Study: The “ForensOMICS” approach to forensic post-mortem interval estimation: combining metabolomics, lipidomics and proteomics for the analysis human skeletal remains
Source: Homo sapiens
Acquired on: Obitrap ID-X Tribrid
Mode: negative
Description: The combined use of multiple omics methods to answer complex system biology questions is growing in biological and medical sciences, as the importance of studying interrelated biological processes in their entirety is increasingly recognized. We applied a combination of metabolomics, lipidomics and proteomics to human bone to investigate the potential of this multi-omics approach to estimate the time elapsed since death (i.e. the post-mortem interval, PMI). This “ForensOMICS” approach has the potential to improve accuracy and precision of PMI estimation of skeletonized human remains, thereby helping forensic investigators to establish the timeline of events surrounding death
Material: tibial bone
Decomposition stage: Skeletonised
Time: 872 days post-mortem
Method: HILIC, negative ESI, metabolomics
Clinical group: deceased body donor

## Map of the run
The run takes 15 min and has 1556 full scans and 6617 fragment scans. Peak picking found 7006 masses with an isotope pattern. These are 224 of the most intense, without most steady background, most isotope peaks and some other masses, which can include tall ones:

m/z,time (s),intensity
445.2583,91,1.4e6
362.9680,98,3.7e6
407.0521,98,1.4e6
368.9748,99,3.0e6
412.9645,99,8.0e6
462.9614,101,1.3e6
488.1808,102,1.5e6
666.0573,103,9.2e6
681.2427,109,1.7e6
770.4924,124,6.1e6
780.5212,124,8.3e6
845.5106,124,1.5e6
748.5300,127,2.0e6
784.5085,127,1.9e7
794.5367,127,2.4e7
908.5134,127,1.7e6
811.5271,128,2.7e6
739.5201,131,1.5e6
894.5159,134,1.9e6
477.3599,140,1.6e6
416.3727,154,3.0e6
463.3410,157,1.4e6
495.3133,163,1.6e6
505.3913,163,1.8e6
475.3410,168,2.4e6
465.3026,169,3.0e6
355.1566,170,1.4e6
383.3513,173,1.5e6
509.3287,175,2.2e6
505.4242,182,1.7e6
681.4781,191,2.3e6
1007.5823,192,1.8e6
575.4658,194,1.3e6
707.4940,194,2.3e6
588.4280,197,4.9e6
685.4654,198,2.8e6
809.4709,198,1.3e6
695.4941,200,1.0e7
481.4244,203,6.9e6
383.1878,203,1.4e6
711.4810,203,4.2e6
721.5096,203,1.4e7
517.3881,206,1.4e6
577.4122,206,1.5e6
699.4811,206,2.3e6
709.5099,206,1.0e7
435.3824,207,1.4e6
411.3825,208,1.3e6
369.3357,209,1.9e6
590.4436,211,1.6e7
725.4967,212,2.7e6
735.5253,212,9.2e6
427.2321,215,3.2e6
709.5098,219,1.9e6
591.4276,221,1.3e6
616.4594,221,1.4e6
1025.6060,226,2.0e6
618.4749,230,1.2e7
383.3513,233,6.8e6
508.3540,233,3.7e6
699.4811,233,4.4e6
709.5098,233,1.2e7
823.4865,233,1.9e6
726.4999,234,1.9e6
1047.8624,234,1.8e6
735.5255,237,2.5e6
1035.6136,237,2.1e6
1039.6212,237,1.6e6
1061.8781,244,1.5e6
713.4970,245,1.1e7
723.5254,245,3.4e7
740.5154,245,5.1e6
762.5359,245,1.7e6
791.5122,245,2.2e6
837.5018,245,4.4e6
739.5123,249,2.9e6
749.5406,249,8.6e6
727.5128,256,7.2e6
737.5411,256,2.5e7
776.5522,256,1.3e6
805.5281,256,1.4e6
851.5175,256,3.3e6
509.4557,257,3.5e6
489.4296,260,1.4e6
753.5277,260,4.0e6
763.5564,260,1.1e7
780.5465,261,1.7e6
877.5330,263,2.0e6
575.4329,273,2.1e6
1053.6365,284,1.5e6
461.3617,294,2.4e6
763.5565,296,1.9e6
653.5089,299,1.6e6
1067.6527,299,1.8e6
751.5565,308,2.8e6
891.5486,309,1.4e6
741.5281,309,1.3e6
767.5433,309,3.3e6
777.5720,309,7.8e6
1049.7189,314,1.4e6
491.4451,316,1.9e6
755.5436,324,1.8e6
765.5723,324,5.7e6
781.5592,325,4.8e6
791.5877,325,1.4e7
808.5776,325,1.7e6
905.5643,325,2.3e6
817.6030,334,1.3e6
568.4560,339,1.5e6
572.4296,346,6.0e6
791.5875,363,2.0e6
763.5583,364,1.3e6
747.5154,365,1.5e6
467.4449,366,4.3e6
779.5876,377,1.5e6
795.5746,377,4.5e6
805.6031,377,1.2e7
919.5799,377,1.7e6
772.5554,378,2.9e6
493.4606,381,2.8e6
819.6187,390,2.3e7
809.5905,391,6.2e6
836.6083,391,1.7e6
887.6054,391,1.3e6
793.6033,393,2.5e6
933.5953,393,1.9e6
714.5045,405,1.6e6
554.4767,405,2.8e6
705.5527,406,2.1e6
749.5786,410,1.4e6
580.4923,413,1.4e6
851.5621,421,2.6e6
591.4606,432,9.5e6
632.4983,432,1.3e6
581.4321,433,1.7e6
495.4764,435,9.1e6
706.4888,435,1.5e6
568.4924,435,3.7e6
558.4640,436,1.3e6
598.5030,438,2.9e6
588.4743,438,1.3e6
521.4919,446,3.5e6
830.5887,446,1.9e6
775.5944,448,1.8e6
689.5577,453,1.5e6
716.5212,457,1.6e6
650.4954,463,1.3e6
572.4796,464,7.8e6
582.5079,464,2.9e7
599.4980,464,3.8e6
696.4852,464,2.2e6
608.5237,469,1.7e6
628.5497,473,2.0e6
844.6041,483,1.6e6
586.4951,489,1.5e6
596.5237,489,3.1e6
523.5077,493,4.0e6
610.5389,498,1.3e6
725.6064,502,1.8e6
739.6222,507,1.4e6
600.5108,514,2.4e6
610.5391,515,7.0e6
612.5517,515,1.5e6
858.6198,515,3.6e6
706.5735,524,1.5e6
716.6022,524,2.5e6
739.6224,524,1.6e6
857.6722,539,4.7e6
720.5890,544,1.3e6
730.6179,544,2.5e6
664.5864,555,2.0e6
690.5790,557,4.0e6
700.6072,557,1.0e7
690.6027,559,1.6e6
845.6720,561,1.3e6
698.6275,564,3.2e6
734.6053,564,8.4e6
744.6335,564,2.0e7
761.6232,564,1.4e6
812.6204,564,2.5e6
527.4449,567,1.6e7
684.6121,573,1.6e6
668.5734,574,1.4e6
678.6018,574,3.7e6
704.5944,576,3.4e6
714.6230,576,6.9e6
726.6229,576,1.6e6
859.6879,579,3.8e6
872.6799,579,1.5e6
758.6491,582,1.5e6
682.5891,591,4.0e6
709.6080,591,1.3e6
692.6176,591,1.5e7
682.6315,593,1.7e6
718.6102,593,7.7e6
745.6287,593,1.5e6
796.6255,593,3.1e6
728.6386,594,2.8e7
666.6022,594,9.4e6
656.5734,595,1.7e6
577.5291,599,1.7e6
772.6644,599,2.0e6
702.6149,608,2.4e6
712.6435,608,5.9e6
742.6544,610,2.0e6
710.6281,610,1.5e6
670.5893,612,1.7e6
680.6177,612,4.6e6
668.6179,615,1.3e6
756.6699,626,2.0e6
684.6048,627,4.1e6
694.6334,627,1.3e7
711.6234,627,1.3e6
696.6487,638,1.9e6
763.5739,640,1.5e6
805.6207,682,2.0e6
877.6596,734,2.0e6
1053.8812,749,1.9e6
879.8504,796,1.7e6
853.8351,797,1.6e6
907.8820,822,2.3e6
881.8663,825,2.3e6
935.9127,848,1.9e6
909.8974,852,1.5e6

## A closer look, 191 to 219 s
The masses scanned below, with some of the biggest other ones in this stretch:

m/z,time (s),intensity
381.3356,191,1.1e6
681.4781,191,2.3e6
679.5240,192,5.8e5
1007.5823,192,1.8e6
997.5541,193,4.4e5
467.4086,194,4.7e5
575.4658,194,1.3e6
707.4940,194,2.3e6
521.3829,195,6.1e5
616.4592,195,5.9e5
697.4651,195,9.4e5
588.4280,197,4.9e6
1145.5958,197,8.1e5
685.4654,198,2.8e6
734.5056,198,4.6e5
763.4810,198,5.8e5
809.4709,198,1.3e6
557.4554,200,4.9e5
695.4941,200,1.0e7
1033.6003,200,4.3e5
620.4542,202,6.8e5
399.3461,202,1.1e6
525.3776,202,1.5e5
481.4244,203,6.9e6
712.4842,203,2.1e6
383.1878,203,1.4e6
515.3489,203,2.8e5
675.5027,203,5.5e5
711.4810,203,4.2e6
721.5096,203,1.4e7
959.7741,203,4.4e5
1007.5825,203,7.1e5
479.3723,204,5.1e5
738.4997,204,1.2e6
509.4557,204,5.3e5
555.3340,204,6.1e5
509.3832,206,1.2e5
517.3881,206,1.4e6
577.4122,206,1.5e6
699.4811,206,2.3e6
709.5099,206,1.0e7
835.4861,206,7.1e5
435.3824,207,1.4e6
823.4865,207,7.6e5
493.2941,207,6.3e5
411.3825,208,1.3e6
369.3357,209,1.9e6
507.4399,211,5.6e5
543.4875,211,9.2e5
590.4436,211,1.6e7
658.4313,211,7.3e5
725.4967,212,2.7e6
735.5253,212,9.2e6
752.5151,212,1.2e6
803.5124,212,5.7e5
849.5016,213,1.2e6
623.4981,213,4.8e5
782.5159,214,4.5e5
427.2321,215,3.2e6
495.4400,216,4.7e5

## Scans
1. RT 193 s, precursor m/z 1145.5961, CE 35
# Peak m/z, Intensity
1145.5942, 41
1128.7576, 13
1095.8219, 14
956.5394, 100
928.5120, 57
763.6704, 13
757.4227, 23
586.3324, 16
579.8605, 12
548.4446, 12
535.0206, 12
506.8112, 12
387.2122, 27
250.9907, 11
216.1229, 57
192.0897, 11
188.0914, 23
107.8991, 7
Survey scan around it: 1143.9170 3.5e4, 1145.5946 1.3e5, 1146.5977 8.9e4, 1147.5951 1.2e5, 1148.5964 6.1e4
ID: Ion C54H90ClN6O18-, likely [M+Cl]- of C54H90N6O18; structure open. Estimated probability 0.94.
Peak assignments:
188.0914: C8H14NO4-
192.0897: C7H15ClN3O-
216.1229: C10H18NO4-
250.9907: C3H8ClN2O9-
1145.5942: C54H90ClN6O18- precursor
Chance of each structure for C54H90N6O18 [M+Cl]-:
valinomycin, CC1OC(=O)C(C(C)C)N=C(O)C(C(C)C)OC(=O)C(C(C)C)N=C(O)C(C)OC(=O)C(C(C)C)N=C(O)C(C(C)C)OC(=O)C(C(C)C)N=C(O)C(C)OC(=O)C(C(C)C)N=C(O)C(C(C)C)OC(=O)C(C(C)C)N=C1O (0.34)
CC1NC(=O)C(C(C)C)OC(=O)C(C(C)C)NC(=O)C(C(C)C)OC(=O)C(C)NC(=O)C(C(C)C)OC(=O)C(C(C)C)NC(=O)C(C(C)C)OC(=O)C(C)NC(=O)C(C(C)C)OC(=O)C(C(C)C)NC(=O)C(C(C)C)OC1=O (in silico) (0.09)
CC1OC(=O)C(C(C)C)NC(=O)C(C(C)C)NC(=O)C(C(C)C)OC(=O)C(C)OC(=O)C(C(C)C)NC(=O)C(C(C)C)OC(=O)C(C(C)C)NC(=O)C(C)OC(=O)C(C(C)C)NC(=O)C(C(C)C)OC(=O)C(C(C)C)NC1=O (0.08)
none of these (0.49)

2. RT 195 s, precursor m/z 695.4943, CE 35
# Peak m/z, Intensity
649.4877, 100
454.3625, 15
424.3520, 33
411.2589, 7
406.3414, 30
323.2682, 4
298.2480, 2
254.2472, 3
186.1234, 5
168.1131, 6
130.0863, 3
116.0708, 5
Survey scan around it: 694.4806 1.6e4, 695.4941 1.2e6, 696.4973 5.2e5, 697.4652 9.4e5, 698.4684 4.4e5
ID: The ion is C37H67N4O8-. Estimated probability 0.90.
Peak assignments:
116.0708: C5H10NO2-
168.1131: C8H14N3O-
186.1234: C8H16N3O2-
406.3414: C24H44N3O2-
411.2589: C20H35N4O5-
424.3520: C24H46N3O3-
454.3625: C25H48N3O4-
649.4877: C36H65N4O6- (loss of CH2O2)

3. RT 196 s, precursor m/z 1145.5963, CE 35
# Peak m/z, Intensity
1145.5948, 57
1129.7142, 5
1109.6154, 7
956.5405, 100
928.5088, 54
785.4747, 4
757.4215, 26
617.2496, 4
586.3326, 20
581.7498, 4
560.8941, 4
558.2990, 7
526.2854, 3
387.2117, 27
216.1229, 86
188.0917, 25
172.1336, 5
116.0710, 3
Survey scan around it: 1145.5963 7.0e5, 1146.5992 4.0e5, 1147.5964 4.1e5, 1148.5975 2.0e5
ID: Ion C54H90ClN6O18-, likely [M+Cl]- of C54H90N6O18; structure open. Estimated probability 0.96.
Peak assignments:
172.1336: C9H18NO2-
188.0917: C8H14NO4-
216.1229: C10H18NO4-
1109.6154: C54H89N6O18- (loss of HCl)
1145.5948: C54H90ClN6O18- precursor
Chance of each structure for C54H90N6O18 [M+Cl]-:
valinomycin, CC1OC(=O)C(C(C)C)N=C(O)C(C(C)C)OC(=O)C(C(C)C)N=C(O)C(C)OC(=O)C(C(C)C)N=C(O)C(C(C)C)OC(=O)C(C(C)C)N=C(O)C(C)OC(=O)C(C(C)C)N=C(O)C(C(C)C)OC(=O)C(C(C)C)N=C1O (0.34)
CC1NC(=O)C(C(C)C)OC(=O)C(C(C)C)NC(=O)C(C(C)C)OC(=O)C(C)NC(=O)C(C(C)C)OC(=O)C(C(C)C)NC(=O)C(C(C)C)OC(=O)C(C)NC(=O)C(C(C)C)OC(=O)C(C(C)C)NC(=O)C(C(C)C)OC1=O (in silico) (0.09)
CC1OC(=O)C(C(C)C)NC(=O)C(C(C)C)NC(=O)C(C(C)C)OC(=O)C(C)OC(=O)C(C(C)C)NC(=O)C(C(C)C)OC(=O)C(C(C)C)NC(=O)C(C)OC(=O)C(C(C)C)NC(=O)C(C(C)C)OC(=O)C(C(C)C)NC1=O (0.08)
none of these (0.49)

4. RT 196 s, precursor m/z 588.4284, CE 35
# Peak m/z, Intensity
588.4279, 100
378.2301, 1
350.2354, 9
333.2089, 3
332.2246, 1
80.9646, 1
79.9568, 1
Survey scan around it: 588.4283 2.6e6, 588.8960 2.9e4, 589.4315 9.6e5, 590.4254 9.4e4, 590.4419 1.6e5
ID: The ion is C32H62NO6S-. Estimated probability 0.99. Class: Fatty Acyls.
Peak assignments:
80.9646: HO3S-
332.2246: C17H34NO3S-
333.2089: C17H33O4S-
350.2354: C17H36NO4S-
378.2301: C18H36NO5S-
588.4279: C32H62NO6S- precursor

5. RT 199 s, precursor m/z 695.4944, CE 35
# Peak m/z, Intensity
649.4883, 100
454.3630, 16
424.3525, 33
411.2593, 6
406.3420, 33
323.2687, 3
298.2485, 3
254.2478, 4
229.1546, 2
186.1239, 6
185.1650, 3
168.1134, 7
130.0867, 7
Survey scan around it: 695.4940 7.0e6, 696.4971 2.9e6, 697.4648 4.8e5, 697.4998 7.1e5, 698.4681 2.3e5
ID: The ion is C37H67N4O8-. Estimated probability 0.90.
Peak assignments:
130.0867: C6H12NO2-
168.1134: C8H14N3O-
186.1239: C8H16N3O2-
254.2478: C16H32NO-
406.3420: C24H44N3O2-
411.2593: C20H35N4O5-
424.3525: C24H46N3O3-
454.3630: C25H48N3O4-
649.4883: C36H65N4O6- (loss of CH2O2)

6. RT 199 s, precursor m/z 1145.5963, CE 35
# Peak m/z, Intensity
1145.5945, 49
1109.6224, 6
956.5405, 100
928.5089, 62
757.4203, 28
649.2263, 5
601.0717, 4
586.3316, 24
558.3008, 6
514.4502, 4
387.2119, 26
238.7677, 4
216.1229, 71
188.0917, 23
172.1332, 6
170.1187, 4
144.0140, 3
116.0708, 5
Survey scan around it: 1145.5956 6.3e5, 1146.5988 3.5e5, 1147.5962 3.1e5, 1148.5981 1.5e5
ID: Ion C54H90ClN6O18-, likely [M+Cl]- of C54H90N6O18; structure open. Estimated probability 0.96.
Peak assignments:
116.0708: C5H10NO2-
170.1187: C9H16NO2-
172.1332: C9H18NO2-
188.0917: C8H14NO4-
216.1229: C10H18NO4-
1145.5945: C54H90ClN6O18- precursor
Chance of each structure for C54H90N6O18 [M+Cl]-:
valinomycin, CC1OC(=O)C(C(C)C)N=C(O)C(C(C)C)OC(=O)C(C(C)C)N=C(O)C(C)OC(=O)C(C(C)C)N=C(O)C(C(C)C)OC(=O)C(C(C)C)N=C(O)C(C)OC(=O)C(C(C)C)N=C(O)C(C(C)C)OC(=O)C(C(C)C)N=C1O (0.34)
CC1NC(=O)C(C(C)C)OC(=O)C(C(C)C)NC(=O)C(C(C)C)OC(=O)C(C)NC(=O)C(C(C)C)OC(=O)C(C(C)C)NC(=O)C(C(C)C)OC(=O)C(C)NC(=O)C(C(C)C)OC(=O)C(C(C)C)NC(=O)C(C(C)C)OC1=O (in silico) (0.09)
CC1OC(=O)C(C(C)C)NC(=O)C(C(C)C)NC(=O)C(C(C)C)OC(=O)C(C)OC(=O)C(C(C)C)NC(=O)C(C(C)C)OC(=O)C(C(C)C)NC(=O)C(C)OC(=O)C(C(C)C)NC(=O)C(C(C)C)OC(=O)C(C(C)C)NC1=O (0.08)
none of these (0.49)

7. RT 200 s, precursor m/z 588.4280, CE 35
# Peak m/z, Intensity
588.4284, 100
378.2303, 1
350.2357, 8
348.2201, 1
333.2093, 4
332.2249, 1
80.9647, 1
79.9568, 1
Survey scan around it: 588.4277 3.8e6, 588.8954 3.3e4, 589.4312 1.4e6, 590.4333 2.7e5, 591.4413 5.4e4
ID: The ion is C32H62NO6S-. Estimated probability 0.99.
Peak assignments:
80.9647: HO3S-
332.2249: C17H34NO3S-
333.2093: C17H33O4S-
348.2201: C17H34NO4S-
350.2357: C17H36NO4S-
378.2303: C18H36NO5S-
588.4284: C32H62NO6S- precursor

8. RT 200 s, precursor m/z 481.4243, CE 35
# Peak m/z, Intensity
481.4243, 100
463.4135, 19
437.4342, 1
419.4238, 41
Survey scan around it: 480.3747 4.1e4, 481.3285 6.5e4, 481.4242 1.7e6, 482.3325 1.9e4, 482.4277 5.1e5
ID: Ion C30H57O4-, likely [M-H]- of C30H58O4; structure open. Estimated probability 0.98. Class: Fatty Acyls.
Peak assignments:
419.4238: C29H55O- (loss of CH2O3)
463.4135: C30H55O3- (loss of H2O)
481.4243: C30H57O4- precursor

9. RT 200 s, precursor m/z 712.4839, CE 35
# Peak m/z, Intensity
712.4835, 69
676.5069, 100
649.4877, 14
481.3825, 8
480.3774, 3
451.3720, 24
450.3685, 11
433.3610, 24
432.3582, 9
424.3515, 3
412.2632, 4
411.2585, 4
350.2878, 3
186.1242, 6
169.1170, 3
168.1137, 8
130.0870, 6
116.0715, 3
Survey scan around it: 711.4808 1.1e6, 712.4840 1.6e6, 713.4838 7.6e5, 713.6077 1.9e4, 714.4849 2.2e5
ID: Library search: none. No confident formula. Neutral losses: HCl to 676.5069.

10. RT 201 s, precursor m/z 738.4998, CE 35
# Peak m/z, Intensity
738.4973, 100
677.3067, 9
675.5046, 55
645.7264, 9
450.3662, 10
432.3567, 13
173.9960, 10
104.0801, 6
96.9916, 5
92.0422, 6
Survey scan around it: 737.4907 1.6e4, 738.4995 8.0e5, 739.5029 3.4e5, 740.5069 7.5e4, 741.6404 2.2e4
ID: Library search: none. No confident formula.

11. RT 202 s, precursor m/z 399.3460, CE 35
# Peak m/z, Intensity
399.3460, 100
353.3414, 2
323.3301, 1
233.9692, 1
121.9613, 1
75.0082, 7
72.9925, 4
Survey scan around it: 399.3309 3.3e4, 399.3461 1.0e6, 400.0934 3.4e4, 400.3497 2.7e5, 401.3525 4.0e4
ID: The ion is C24H47O4-. Estimated probability 0.96.
Peak assignments:
72.9925: C2HO3-
75.0082: C2H3O3-
323.3301: C22H43O- (loss of C2H4O3)
353.3414: C23H45O2- (loss of CH2O2)
399.3460: C24H47O4- precursor

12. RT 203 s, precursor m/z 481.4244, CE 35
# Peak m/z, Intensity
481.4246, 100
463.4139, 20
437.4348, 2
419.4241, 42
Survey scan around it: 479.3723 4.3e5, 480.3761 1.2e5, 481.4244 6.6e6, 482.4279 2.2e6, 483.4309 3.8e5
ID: Ion C30H57O4-, likely [M-H]- of C30H58O4; structure open. Estimated probability 0.98. Class: Fatty Acyls.
Peak assignments:
419.4241: C29H55O- (loss of CH2O3)
437.4348: C29H57O2- (loss of CO2)
463.4139: C30H55O3- (loss of H2O)
481.4246: C30H57O4- precursor

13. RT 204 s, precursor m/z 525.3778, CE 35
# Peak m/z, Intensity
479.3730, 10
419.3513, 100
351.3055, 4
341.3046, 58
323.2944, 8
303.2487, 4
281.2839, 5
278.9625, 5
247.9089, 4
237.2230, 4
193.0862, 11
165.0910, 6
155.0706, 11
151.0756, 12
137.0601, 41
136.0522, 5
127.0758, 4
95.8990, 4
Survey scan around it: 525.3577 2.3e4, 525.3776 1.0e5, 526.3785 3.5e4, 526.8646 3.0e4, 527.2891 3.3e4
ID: The ion is C30H53O7-. Estimated probability 0.99.
Peak assignments:
127.0758: C7H11O2-
137.0601: C8H9O2-
151.0756: C9H11O2-
155.0706: C8H11O3-
165.0910: C10H13O2-
193.0862: C11H13O3-
281.2839: C19H37O-
323.2944: C21H39O2-
341.3046: C21H41O3- (loss of C9H12O4)
419.3513: C27H47O3- (loss of C3H6O4)
479.3730: C29H51O5- (loss of CH2O2)

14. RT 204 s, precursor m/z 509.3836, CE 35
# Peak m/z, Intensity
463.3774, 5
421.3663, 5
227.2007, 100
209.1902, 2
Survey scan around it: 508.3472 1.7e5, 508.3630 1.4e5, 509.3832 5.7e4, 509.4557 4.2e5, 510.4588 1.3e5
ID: The ion is C30H53O6-. Estimated probability 0.96.
Peak assignments:
227.2007: C14H27O2-
421.3663: C27H49O3- (loss of C3H4O3)
463.3774: C29H51O4- (loss of CH2O2)

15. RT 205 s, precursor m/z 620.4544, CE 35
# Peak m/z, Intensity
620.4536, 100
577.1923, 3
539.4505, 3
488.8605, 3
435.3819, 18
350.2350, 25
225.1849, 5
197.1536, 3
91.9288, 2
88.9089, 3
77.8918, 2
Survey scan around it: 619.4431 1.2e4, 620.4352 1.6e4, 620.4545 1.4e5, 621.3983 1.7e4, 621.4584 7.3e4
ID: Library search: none. Ranked ion formulas (unconfirmed): C33H66NO7S-, score 0.22.

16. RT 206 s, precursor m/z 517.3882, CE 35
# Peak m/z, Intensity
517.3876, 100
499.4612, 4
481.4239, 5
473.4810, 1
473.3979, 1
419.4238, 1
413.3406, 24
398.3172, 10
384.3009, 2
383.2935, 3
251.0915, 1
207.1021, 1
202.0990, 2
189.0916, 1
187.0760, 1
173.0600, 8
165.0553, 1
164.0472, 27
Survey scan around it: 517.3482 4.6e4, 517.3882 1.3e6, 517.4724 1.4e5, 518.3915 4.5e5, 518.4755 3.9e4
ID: Precursor ion composition C32H53O5-; no structure assigned.
Peak assignments:
164.0472: C9H8O3-•
165.0553: C9H9O3-
173.0600: C11H9O2-
383.2935: C26H39O2- (loss of C6H14O3)
398.3172: C27H42O2-•
413.3406: C28H45O2- (loss of C4H8O3)
517.3876: C32H53O5- precursor

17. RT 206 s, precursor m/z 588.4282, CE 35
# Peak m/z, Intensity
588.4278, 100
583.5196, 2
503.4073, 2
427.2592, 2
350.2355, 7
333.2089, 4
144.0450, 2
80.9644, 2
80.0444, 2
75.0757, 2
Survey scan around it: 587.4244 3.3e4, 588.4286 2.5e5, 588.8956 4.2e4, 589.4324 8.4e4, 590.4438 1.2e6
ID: Ion C32H62NO6S-, likely [M-H]- of C32H63NO6S; structure open. Estimated probability 0.92. Class: Fatty Acyls. This scan alone may not settle the call.
Peak assignments:
80.9644: HO3S-
144.0450: C9H6NO-
333.2089: C17H33O4S-
350.2355: C17H36NO4S-
503.4073: C32H55O4-
588.4278: C32H62NO6S- precursor

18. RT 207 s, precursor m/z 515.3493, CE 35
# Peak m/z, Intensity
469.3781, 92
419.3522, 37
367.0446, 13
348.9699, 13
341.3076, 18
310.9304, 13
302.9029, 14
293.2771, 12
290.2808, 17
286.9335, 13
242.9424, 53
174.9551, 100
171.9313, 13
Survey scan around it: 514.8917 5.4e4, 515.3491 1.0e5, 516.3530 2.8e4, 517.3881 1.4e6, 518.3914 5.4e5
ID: Appears at about the same time as scan 13, and together they fit one molecule, C29H52O5, as [M+HCOO]- there and [M+Cl]- here. The ion is then C29H52ClO5-.

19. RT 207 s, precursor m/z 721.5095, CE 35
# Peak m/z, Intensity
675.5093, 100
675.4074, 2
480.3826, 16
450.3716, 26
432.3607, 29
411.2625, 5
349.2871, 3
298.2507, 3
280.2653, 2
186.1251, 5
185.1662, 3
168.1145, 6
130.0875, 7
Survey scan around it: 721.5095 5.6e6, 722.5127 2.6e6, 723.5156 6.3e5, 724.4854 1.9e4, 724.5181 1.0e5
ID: Ion formula probably C39H69N4O8-.

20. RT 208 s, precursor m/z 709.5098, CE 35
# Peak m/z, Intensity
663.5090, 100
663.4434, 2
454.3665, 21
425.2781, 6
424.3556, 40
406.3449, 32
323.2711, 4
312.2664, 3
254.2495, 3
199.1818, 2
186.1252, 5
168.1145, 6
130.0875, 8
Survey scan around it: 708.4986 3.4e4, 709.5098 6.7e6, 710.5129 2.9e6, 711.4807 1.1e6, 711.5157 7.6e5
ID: Ion formula probably C38H69N4O8-.

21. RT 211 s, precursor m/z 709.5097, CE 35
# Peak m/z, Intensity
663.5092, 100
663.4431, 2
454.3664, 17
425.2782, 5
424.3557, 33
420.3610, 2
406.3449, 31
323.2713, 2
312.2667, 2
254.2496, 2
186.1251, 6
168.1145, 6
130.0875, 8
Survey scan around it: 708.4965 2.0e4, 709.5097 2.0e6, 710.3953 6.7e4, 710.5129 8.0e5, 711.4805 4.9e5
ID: Ion formula probably C38H69N4O8-.

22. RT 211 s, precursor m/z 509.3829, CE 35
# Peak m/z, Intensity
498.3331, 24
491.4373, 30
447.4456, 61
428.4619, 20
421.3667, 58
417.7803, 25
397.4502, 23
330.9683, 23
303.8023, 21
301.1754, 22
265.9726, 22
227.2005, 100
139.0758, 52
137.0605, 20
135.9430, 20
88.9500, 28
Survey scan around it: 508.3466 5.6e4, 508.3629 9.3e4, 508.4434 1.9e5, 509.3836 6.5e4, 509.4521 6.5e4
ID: The ion is C30H53O6-. This scan alone may not settle the call. The spectrum may be mixed.

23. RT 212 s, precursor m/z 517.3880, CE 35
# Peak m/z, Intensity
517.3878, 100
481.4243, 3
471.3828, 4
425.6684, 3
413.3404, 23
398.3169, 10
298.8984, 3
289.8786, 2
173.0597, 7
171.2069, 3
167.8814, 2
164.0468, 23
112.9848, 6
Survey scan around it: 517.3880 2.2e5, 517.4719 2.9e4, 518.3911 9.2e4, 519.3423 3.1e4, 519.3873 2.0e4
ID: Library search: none. Ranked ion formulas (unconfirmed): C32H53O5-, score 0.87. Under C32H53O5-: assigned ions: 471.3828 C31H51O3-, 413.3404 C28H45O2-, 173.0597 C11H9O2-. Neutral losses: CH2O2 to 471.3828.

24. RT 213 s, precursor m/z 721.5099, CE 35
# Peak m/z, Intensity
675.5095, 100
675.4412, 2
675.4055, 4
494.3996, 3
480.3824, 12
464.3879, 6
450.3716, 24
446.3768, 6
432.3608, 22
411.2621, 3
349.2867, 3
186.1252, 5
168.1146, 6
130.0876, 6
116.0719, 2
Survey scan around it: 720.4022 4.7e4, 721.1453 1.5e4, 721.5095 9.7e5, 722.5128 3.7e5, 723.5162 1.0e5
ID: Ion formula probably C39H69N4O8-.

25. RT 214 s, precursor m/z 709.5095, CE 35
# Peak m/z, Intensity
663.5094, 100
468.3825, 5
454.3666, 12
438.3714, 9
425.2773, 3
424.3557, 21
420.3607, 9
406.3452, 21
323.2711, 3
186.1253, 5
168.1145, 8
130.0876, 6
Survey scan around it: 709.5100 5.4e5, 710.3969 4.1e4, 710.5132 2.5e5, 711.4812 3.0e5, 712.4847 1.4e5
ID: Ion formula probably C38H69N4O8-.

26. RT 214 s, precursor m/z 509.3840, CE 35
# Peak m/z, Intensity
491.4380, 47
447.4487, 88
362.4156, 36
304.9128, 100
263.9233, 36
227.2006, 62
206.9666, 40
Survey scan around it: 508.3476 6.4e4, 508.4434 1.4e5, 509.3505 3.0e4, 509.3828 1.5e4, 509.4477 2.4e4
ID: The ion is C30H53O6-. This scan alone may not settle the call. The spectrum may be mixed.

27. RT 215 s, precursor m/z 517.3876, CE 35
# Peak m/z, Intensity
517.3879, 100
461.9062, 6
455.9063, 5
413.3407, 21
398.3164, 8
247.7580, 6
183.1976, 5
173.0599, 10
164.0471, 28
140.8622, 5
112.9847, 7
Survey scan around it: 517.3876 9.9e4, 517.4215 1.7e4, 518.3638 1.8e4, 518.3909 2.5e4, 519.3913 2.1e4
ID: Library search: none. Ranked ion formulas (unconfirmed): C32H53O5-, score 0.54. Under C32H53O5-: fragments: 413.3407 C28H45O2-, 173.0599 C11H9O2-.

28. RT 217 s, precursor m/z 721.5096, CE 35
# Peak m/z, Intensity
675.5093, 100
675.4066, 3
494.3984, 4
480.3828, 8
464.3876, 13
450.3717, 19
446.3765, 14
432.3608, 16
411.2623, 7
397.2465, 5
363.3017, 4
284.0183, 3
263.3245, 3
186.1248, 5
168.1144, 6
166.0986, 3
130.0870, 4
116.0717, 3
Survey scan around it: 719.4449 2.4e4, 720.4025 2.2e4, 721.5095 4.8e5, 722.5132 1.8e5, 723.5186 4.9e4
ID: Ion formula probably C39H69N4O8-.

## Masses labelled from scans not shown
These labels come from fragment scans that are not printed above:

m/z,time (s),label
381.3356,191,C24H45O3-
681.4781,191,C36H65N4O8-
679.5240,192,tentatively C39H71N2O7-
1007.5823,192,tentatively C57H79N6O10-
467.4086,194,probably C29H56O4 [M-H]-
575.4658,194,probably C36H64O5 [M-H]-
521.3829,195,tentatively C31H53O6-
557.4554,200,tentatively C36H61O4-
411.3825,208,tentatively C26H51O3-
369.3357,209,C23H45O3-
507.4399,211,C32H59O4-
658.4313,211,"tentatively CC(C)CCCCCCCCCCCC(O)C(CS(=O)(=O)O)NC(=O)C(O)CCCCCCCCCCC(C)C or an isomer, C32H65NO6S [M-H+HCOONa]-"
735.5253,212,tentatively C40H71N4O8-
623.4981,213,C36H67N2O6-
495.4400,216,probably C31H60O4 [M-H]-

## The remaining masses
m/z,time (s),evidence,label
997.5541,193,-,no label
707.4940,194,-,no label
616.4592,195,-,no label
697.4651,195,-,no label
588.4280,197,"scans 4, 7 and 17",probably C32H63NO6S [M-H]-
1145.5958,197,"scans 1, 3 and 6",probably C54H90N6O18 [M+Cl]-
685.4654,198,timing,probably [M+Cl]- of the molecule that gives 695.4941 (C36H66N4O6)
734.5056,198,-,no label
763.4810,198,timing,probably [M+HCOO+HCOONa]- of the molecule that gives 695.4941 (C36H66N4O6)
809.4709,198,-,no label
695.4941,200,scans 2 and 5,"C37H67N4O8-, which with 685.4654 and 763.4810 fits [M+HCOO]- of C36H66N4O6"
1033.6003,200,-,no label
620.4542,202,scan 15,no label
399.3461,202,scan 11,C24H47O4-
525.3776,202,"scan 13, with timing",probably [M+HCOO]- of the molecule that gives 515.3489 (tentatively C29H52O5)
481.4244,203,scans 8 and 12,probably C30H58O4 [M-H]-
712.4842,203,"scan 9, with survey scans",probably an isotope peak of 711.4810
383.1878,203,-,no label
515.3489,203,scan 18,"tentatively C29H52ClO5- (the spectrum may be mixed), which with 479.3723 and 525.3776 fits [M+Cl]- of C29H52O5"
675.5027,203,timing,probably [M-H]- of the molecule that gives 721.5096 (tentatively C38H68N4O6)
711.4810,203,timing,probably [M+Cl]- of the molecule that gives 721.5096 (tentatively C38H68N4O6)
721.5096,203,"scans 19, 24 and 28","tentatively C39H69N4O8-, which with 675.5027, 711.4810 and 738.4997 fits [M+HCOO]- of C38H68N4O6"
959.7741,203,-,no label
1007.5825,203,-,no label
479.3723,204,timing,probably [M-H]- of the molecule that gives 515.3489 (tentatively C29H52O5)
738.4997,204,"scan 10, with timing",probably [M+NO3]- of the molecule that gives 721.5096 (tentatively C38H68N4O6)
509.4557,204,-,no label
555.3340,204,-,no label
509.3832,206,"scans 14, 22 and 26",C30H53O6-
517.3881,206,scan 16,C32H53O5-
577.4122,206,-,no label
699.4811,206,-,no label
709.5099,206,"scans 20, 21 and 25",tentatively C38H69N4O8-
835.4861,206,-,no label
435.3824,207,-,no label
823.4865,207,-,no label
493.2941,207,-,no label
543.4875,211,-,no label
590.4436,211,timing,probably [M-H]- of the molecule that gives 658.4313 (C32H65NO6S)
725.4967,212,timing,probably [M+Cl]- of the molecule that gives 735.5253 (tentatively C39H70N4O6)
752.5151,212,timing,probably [M+NO3]- of the molecule that gives 735.5253 (tentatively C39H70N4O6)
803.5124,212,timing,probably [M+HCOO+HCOONa]- of the molecule that gives 735.5253 (tentatively C39H70N4O6)
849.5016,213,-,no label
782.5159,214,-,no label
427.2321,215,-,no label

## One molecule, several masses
- At 200 s, 3 masses probably come from one molecule, C36H66N4O6: 695.4941 [M+HCOO]-, 685.4654 [M+Cl]- and 763.4810 [M+HCOO+HCOONa]-.
- At 203 s, 4 masses probably come from one molecule, C38H68N4O6: 721.5096 [M+HCOO]-, 675.5027 [M-H]-, 711.4810 [M+Cl]- and 738.4997 [M+NO3]-.
- At 203 s, 3 masses probably come from one molecule, C29H52O5: 515.3489 [M+Cl]-, 479.3723 [M-H]- and 525.3776 [M+HCOO]-.
- At 211 s, 2 masses probably come from one molecule, tentatively CC(C)CCCCCCCCCCCC(O)C(CS(=O)(=O)O)NC(=O)C(O)CCCCCCCCCCC(C)C or an isomer (C32H65NO6S): 658.4313 [M-H+HCOONa]- and 590.4436 [M-H]-.
- At 212 s, 4 masses probably come from one molecule, C39H70N4O6: 735.5253 [M+HCOO]-, 725.4967 [M+Cl]-, 752.5151 [M+NO3]- and 803.5124 [M+HCOO+HCOONa]-.